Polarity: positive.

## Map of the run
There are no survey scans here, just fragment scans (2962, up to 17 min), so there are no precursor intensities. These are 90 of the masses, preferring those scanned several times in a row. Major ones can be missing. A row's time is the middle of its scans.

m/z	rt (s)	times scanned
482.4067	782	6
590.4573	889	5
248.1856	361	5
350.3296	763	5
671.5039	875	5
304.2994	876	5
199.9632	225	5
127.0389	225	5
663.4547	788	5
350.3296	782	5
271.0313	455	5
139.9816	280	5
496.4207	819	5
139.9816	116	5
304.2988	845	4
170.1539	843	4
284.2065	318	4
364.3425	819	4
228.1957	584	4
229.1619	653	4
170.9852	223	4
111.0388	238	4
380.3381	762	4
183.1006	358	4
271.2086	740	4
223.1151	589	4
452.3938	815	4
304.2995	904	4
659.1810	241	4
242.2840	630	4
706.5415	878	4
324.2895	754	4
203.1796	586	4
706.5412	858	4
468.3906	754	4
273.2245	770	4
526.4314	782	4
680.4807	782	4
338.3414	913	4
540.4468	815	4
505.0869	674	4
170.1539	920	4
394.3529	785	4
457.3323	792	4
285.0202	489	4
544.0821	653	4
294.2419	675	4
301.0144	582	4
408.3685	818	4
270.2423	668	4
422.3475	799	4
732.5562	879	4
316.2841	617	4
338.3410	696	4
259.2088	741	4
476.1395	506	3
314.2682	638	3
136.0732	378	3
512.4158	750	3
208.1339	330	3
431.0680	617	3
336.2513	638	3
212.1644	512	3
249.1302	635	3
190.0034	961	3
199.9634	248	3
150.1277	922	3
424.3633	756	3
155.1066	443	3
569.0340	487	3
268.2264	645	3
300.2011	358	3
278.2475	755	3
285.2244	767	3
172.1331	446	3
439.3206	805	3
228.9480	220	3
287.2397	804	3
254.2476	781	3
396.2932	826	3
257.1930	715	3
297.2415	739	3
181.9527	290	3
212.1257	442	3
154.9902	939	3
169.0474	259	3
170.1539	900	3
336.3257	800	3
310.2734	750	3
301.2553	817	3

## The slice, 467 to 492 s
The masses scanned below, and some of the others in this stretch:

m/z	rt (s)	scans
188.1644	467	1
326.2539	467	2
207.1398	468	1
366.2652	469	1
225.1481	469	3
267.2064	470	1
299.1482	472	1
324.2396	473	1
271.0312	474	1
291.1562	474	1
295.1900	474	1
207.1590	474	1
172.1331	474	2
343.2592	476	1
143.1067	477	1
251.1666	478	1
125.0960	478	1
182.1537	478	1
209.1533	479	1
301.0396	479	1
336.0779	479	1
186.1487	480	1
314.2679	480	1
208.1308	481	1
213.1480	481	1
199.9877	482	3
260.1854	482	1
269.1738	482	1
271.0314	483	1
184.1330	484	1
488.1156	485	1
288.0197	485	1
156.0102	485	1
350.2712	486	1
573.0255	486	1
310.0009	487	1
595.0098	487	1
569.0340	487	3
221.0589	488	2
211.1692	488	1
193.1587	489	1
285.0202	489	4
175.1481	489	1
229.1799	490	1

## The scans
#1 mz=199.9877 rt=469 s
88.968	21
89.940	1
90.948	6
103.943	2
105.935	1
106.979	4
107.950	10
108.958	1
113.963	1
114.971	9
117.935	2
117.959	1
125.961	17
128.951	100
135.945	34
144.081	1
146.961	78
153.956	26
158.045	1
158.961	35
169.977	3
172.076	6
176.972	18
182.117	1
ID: Likely inorganic or metal-containing ion. Estimated probability 0.80.

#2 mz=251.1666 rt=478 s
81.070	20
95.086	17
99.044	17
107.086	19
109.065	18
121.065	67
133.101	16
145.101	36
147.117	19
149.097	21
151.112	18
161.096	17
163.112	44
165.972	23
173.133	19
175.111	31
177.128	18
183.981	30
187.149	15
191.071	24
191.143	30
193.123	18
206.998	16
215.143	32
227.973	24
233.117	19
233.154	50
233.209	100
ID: Low-mass fragments fit 173.133 C13H17+, 149.097 C10H13O+.

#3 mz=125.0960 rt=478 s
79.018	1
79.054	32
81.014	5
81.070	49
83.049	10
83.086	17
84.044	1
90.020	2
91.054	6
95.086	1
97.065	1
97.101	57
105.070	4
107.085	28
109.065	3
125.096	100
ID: The ion is C8H13O+. Estimated probability 1.00.
Peak assignments: 79.054 C6H7+ (loss of C2H6O); 81.070 C6H9+ (loss of C2H4O); 83.049 C5H7O+ (loss of C3H6); 83.086 C6H11+ (loss of C2H2O); 91.054 C7H7+; 97.101 C7H13+ (loss of CO); 107.085 C8H11+ (loss of H2O); 109.065 C7H9O+ (loss of CH4); 125.096 C8H13O+ precursor

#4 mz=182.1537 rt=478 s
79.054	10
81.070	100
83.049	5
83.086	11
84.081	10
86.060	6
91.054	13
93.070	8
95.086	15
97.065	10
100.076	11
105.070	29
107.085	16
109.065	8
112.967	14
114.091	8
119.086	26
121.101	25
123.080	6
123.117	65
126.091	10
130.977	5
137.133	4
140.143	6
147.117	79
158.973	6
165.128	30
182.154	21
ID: The ion is C11H20NO+. Estimated probability 0.99.
Peak assignments: 79.054 C6H7+; 81.070 C6H9+; 83.049 C5H7O+ (loss of C6H13N); 83.086 C6H11+ (loss of C5H9NO); 84.081 C5H10N+ (loss of C6H10O); 86.060 C4H8NO+ (loss of C7H12); 91.054 C7H7+; 93.070 C7H9+ (loss of C4H11NO); 95.086 C7H11+ (loss of C4H9NO); 97.065 C6H9O+ (loss of C5H11N); 100.076 C5H10NO+ (loss of C6H10); 105.070 C8H9+; 107.085 C8H11+ (loss of C3H9NO); 109.065 C7H9O+ (loss of C4H11N); 114.091 C6H12NO+ (loss of C5H8); 119.086 C9H11+; 121.101 C9H13+ (loss of C2H7NO); 123.080 C8H11O+ (loss of C3H9N); 123.117 C9H15+ (loss of C2H5NO); 126.091 C7H12NO+ (loss of C4H8); 137.133 C10H17+ (loss of CH3NO); 140.143 C9H18N+ (loss of C2H2O); 147.117 C11H15+ (loss of H2O + NH3); 165.128 C11H17O+ (loss of NH3); 182.154 C11H20NO+ precursor

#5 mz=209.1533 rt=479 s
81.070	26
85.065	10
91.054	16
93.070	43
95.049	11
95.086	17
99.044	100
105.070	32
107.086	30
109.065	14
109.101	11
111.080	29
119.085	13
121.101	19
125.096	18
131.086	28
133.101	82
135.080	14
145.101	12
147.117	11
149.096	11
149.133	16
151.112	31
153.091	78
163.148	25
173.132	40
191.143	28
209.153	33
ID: The ion is C13H21O2+. Estimated probability 1.00.
Peak assignments: 81.070 C6H9+; 85.065 C5H9O+; 91.054 C7H7+; 93.070 C7H9+; 95.049 C6H7O+; 95.086 C7H11+; 99.044 C5H7O2+; 105.070 C8H9+; 107.086 C8H11+; 109.065 C7H9O+; 109.101 C8H13+; 111.080 C7H11O+ (loss of C6H10O); 119.085 C9H11+ (loss of C4H10O2); 121.101 C9H13+ (loss of C4H8O2); 125.096 C8H13O+ (loss of C5H8O); 131.086 C10H11+; 133.101 C10H13+ (loss of C3H8O2); 135.080 C9H11O+ (loss of C4H10O); 145.101 C11H13+; 147.117 C11H15+ (loss of C2H6O2); 149.096 C10H13O+ (loss of C3H8O); 149.133 C11H17+ (loss of C2H4O2); 151.112 C10H15O+ (loss of C3H6O); 153.091 C9H13O2+ (loss of C4H8); 163.148 C12H19+ (loss of CH2O2); 173.132 C13H17+ (loss of 2 H2O); 191.143 C13H19O+ (loss of H2O); 209.153 C13H21O2+ precursor

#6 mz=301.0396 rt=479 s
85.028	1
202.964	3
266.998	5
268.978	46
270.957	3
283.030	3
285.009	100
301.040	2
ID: Likely siloxane background ion. Estimated probability 0.95.

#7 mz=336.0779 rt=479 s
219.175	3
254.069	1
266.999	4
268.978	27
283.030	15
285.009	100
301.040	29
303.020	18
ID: Likely siloxane background ion. Estimated probability 0.95.

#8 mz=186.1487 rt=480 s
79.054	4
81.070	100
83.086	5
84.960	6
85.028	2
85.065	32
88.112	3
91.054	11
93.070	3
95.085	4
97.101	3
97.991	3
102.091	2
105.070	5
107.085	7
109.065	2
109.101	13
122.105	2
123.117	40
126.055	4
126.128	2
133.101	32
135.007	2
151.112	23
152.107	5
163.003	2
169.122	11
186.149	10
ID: The ion is C10H20NO2+. May be an in-source fragment. Estimated probability 1.00.
Peak assignments: 79.054 C6H7+; 81.070 C6H9+; 83.086 C6H11+; 85.065 C5H9O+; 91.054 C7H7+; 95.085 C7H11+ (loss of C3H9NO2); 105.070 C8H9+; 107.085 C8H11+; 109.101 C8H13+ (loss of C2H7NO2); 123.117 C9H15+ (loss of CH5NO2); 133.101 C10H13+ (loss of 2 H2O + NH3); 151.112 C10H15O+ (loss of H2O + NH3); 152.107 C9H14NO+; 169.122 C10H17O2+ (loss of NH3); 186.149 C10H20NO2+ precursor

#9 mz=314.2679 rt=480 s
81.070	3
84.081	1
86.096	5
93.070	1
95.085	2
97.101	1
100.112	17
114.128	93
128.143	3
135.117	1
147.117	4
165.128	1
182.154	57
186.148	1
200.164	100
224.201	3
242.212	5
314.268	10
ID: The ion is C18H36NO3+. Estimated probability 0.99.
Peak assignments: 86.096 C5H12N+; 100.112 C6H14N+; 114.128 C7H16N+; 182.154 C11H20NO+; 200.164 C11H22NO2+; 242.212 C14H28NO2+ (loss of C4H8O); 314.268 C18H36NO3+ precursor

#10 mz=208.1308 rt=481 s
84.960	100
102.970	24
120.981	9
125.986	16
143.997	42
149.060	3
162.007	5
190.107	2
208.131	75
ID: The ion is C10H19NNaO2+. Another ion of the same compound would help confirm this. Much of the strong signal is not assigned to this ion.

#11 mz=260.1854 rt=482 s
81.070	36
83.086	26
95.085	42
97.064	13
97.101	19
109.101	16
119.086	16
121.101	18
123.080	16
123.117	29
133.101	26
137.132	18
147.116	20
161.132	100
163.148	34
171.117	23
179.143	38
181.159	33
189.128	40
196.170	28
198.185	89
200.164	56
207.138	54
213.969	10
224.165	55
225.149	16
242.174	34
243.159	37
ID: The ion is C13H26NO4+. Estimated probability 0.99.
Peak assignments: 81.070 C6H9+; 83.086 C6H11+; 95.085 C7H11+; 97.064 C6H9O+; 97.101 C7H13+; 109.101 C8H13+; 119.086 C9H11+; 121.101 C9H13+; 123.080 C8H11O+; 123.117 C9H15+; 133.101 C10H13+; 137.132 C10H17+; 147.116 C11H15+; 161.132 C12H17+; 163.148 C12H19+; 171.117 C13H15+; 179.143 C12H19O+; 181.159 C12H21O+ (loss of CH5NO3); 189.128 C13H17O+; 196.170 C12H22NO+ (loss of CH2O2 + H2O); 198.185 C12H24NO+ (loss of CH2O3); 200.164 C11H22NO2+ (loss of C2H4O2); 207.138 C13H19O2+ (loss of 2 H2O + NH3); 224.165 C13H22NO2+ (loss of 2 H2O); 225.149 C13H21O3+ (loss of H2O + NH3); 242.174 C13H24NO3+ (loss of H2O); 243.159 C13H23O4+ (loss of NH3)

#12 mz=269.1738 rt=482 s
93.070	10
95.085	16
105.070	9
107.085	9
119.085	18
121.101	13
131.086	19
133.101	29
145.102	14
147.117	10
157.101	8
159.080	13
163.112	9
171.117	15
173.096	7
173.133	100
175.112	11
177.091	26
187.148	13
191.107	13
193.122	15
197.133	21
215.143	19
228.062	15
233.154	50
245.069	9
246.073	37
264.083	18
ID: C15H25O4+; most likely C15H24O4 as [M+H]+. No structure assigned. Estimated probability 0.94.
Peak assignments: 93.070 C7H9+; 95.085 C7H11+; 105.070 C8H9+; 107.085 C8H11+; 119.085 C9H11+; 121.101 C9H13+; 131.086 C10H11+; 133.101 C10H13+; 145.102 C11H13+; 147.117 C11H15+; 157.101 C12H13+; 163.112 C11H15O+; 171.117 C13H15+; 173.096 C12H13O+; 173.133 C13H17+; 175.112 C12H15O+; 187.148 C14H19+; 191.107 C12H15O2+; 193.122 C12H17O2+ (loss of C3H8O2); 197.133 C15H17+; 215.143 C15H19O+ (loss of 3 H2O); 233.154 C15H21O2+ (loss of 2 H2O)

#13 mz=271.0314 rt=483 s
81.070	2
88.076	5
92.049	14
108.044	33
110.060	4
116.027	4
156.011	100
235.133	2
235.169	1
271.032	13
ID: Neutral formula C9H10N4O2S2 ([M+H]+); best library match sulfamethizole, SMILES c1cc(S(=O)(=O)Nc2nnc(C)s2)ccc1N.
Peak assignments: 92.049 C6H6N+ from *c1ccc(N)cc1; 108.044 C6H6NO+; 110.060 C6H8NO+; 116.027 C3H6N3S+; 156.011 C6H6NO2S+ from *S(=O)(=O)c1ccc(N)cc1; 271.032 C9H11N4O2S2+ precursor

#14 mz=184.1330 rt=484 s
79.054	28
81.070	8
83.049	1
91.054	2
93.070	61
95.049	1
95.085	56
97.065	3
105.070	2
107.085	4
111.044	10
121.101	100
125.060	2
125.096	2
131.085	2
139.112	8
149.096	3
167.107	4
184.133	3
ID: The ion is C10H18NO2+. Estimated probability 1.00.
Peak assignments: 79.054 C6H7+; 81.070 C6H9+; 93.070 C7H9+ (loss of C3H9NO2); 95.085 C7H11+ (loss of C3H7NO2); 107.085 C8H11+ (loss of C2H7NO2); 111.044 C6H7O2+ (loss of C4H11N); 121.101 C9H13+ (loss of CH5NO2); 139.112 C9H15O+ (loss of CH3NO); 184.133 C10H18NO2+ precursor

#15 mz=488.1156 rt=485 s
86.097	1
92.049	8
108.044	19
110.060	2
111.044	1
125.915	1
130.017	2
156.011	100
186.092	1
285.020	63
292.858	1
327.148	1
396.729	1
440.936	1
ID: Formula candidates: C27H22NO6S+ 0.16. Low-mass fragments fit 92.049 C6H6N+.

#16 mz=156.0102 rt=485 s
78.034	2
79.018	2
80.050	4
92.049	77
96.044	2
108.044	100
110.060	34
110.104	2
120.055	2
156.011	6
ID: Sulfanilic acid, Nc1ccc(S(=O)(=O)O)cc1 or a close isomer (C6H7NO3S, [M+H-H2O]+). Estimated probability 0.91. Class: Benzene and substituted derivatives.
Peak assignments: 80.050 C5H6N+ (loss of CO2S); 92.049 C6H6N+ (loss of O2S); 108.044 C6H6NO+ (loss of OS); 156.011 C6H6NO2S+ precursor
Chance of each structure for C6H7NO3S [M+H-H2O]+: 0.48 Sulfanilic acid, Nc1ccc(S(=O)(=O)O)cc1; 0.52 none of these

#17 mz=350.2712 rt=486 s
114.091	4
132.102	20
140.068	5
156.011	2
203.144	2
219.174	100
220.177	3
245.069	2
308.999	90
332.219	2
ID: C21H36NO3+; most likely C21H35NO3 as [M+H]+. No structure assigned. Estimated probability 0.99. Class: Benzene and substituted derivatives.
Peak assignments: 132.102 C6H14NO2+; 219.174 C15H23O+

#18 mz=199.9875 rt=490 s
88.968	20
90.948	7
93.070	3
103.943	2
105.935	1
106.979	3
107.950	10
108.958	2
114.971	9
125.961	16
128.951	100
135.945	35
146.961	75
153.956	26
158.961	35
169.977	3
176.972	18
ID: Likely inorganic or metal-containing ion. Estimated probability 0.80.

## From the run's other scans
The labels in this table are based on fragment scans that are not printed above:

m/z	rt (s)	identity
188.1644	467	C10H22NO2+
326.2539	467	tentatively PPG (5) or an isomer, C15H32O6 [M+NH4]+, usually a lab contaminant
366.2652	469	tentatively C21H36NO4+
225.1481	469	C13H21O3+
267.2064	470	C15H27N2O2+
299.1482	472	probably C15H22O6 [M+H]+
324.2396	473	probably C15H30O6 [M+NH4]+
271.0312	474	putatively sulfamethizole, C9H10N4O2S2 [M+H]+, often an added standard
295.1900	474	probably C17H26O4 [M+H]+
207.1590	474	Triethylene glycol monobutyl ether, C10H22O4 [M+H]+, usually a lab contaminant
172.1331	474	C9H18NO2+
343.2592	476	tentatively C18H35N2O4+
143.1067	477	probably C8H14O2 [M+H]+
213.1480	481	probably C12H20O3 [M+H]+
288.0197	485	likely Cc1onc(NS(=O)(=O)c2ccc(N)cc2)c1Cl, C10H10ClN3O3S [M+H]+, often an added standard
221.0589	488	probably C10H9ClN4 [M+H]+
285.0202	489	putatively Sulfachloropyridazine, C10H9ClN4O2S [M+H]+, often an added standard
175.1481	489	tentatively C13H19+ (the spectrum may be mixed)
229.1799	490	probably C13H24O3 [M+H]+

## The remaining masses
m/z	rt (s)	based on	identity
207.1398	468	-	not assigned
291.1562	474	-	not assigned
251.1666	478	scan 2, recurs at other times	not assigned (perhaps background, or a peak's tail)
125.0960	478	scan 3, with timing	probably [M+H-H2O]+ of the molecule that gives 143.1067 (C8H14O2)
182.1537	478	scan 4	C11H20NO+
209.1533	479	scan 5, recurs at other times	C13H21O2+ (perhaps background, or a peak's tail)
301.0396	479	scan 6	probably a siloxane background ion
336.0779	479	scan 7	probably a siloxane background ion
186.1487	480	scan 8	C10H20NO2+
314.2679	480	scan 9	C18H36NO3+
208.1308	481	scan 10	probably C10H19NNaO2+ (the spectrum may be mixed)
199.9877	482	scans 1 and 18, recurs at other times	probably an inorganic or metal-containing ion (perhaps background, or a peak's tail)
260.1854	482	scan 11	C13H26NO4+
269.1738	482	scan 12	probably C15H24O4 [M+H]+
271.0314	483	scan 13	putatively sulfamethizole, C9H10N4O2S2 [M+H]+, often an added standard
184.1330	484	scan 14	C10H18NO2+
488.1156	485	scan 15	not assigned
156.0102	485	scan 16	Sulfanilic acid or an isomer, C6H7NO3S [M+H-H2O]+, usually a lab contaminant
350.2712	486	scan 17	probably C21H35NO3 [M+H]+
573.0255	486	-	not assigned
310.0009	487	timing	probably [M+Na]+ of the molecule that gives 288.0197 (likely Cc1onc(NS(=O)(=O)c2ccc(N)cc2)c1Cl), often an added standard
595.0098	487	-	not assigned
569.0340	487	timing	probably [2M+H]+ of the molecule that gives 285.0202 (putatively Sulfachloropyridazine), often an added standard
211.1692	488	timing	probably [M+H-H2O]+ of the molecule that gives 229.1799 (C13H24O3)
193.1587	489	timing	probably [M+H-2H2O]+ of the molecule that gives 229.1799 (C13H24O3)

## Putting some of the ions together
- At 477 s, 2 masses probably come from one molecule, C8H14O2: 143.1067 [M+H]+ and 125.0960 [M+H-H2O]+.
- At 485 s, 2 masses probably come from one molecule, likely Cc1onc(NS(=O)(=O)c2ccc(N)cc2)c1Cl (C10H10ClN3O3S), often an added standard: 288.0197 [M+H]+ and 310.0009 [M+Na]+.
- At 489 s, 2 masses probably come from one molecule, putatively Sulfachloropyridazine (C10H9ClN4O2S), often an added standard: 285.0202 [M+H]+ and 569.0340 [2M+H]+.
- At 490 s, 3 masses probably come from one molecule, C13H24O3: 229.1799 [M+H]+, 211.1692 [M+H-H2O]+ and 193.1587 [M+H-2H2O]+.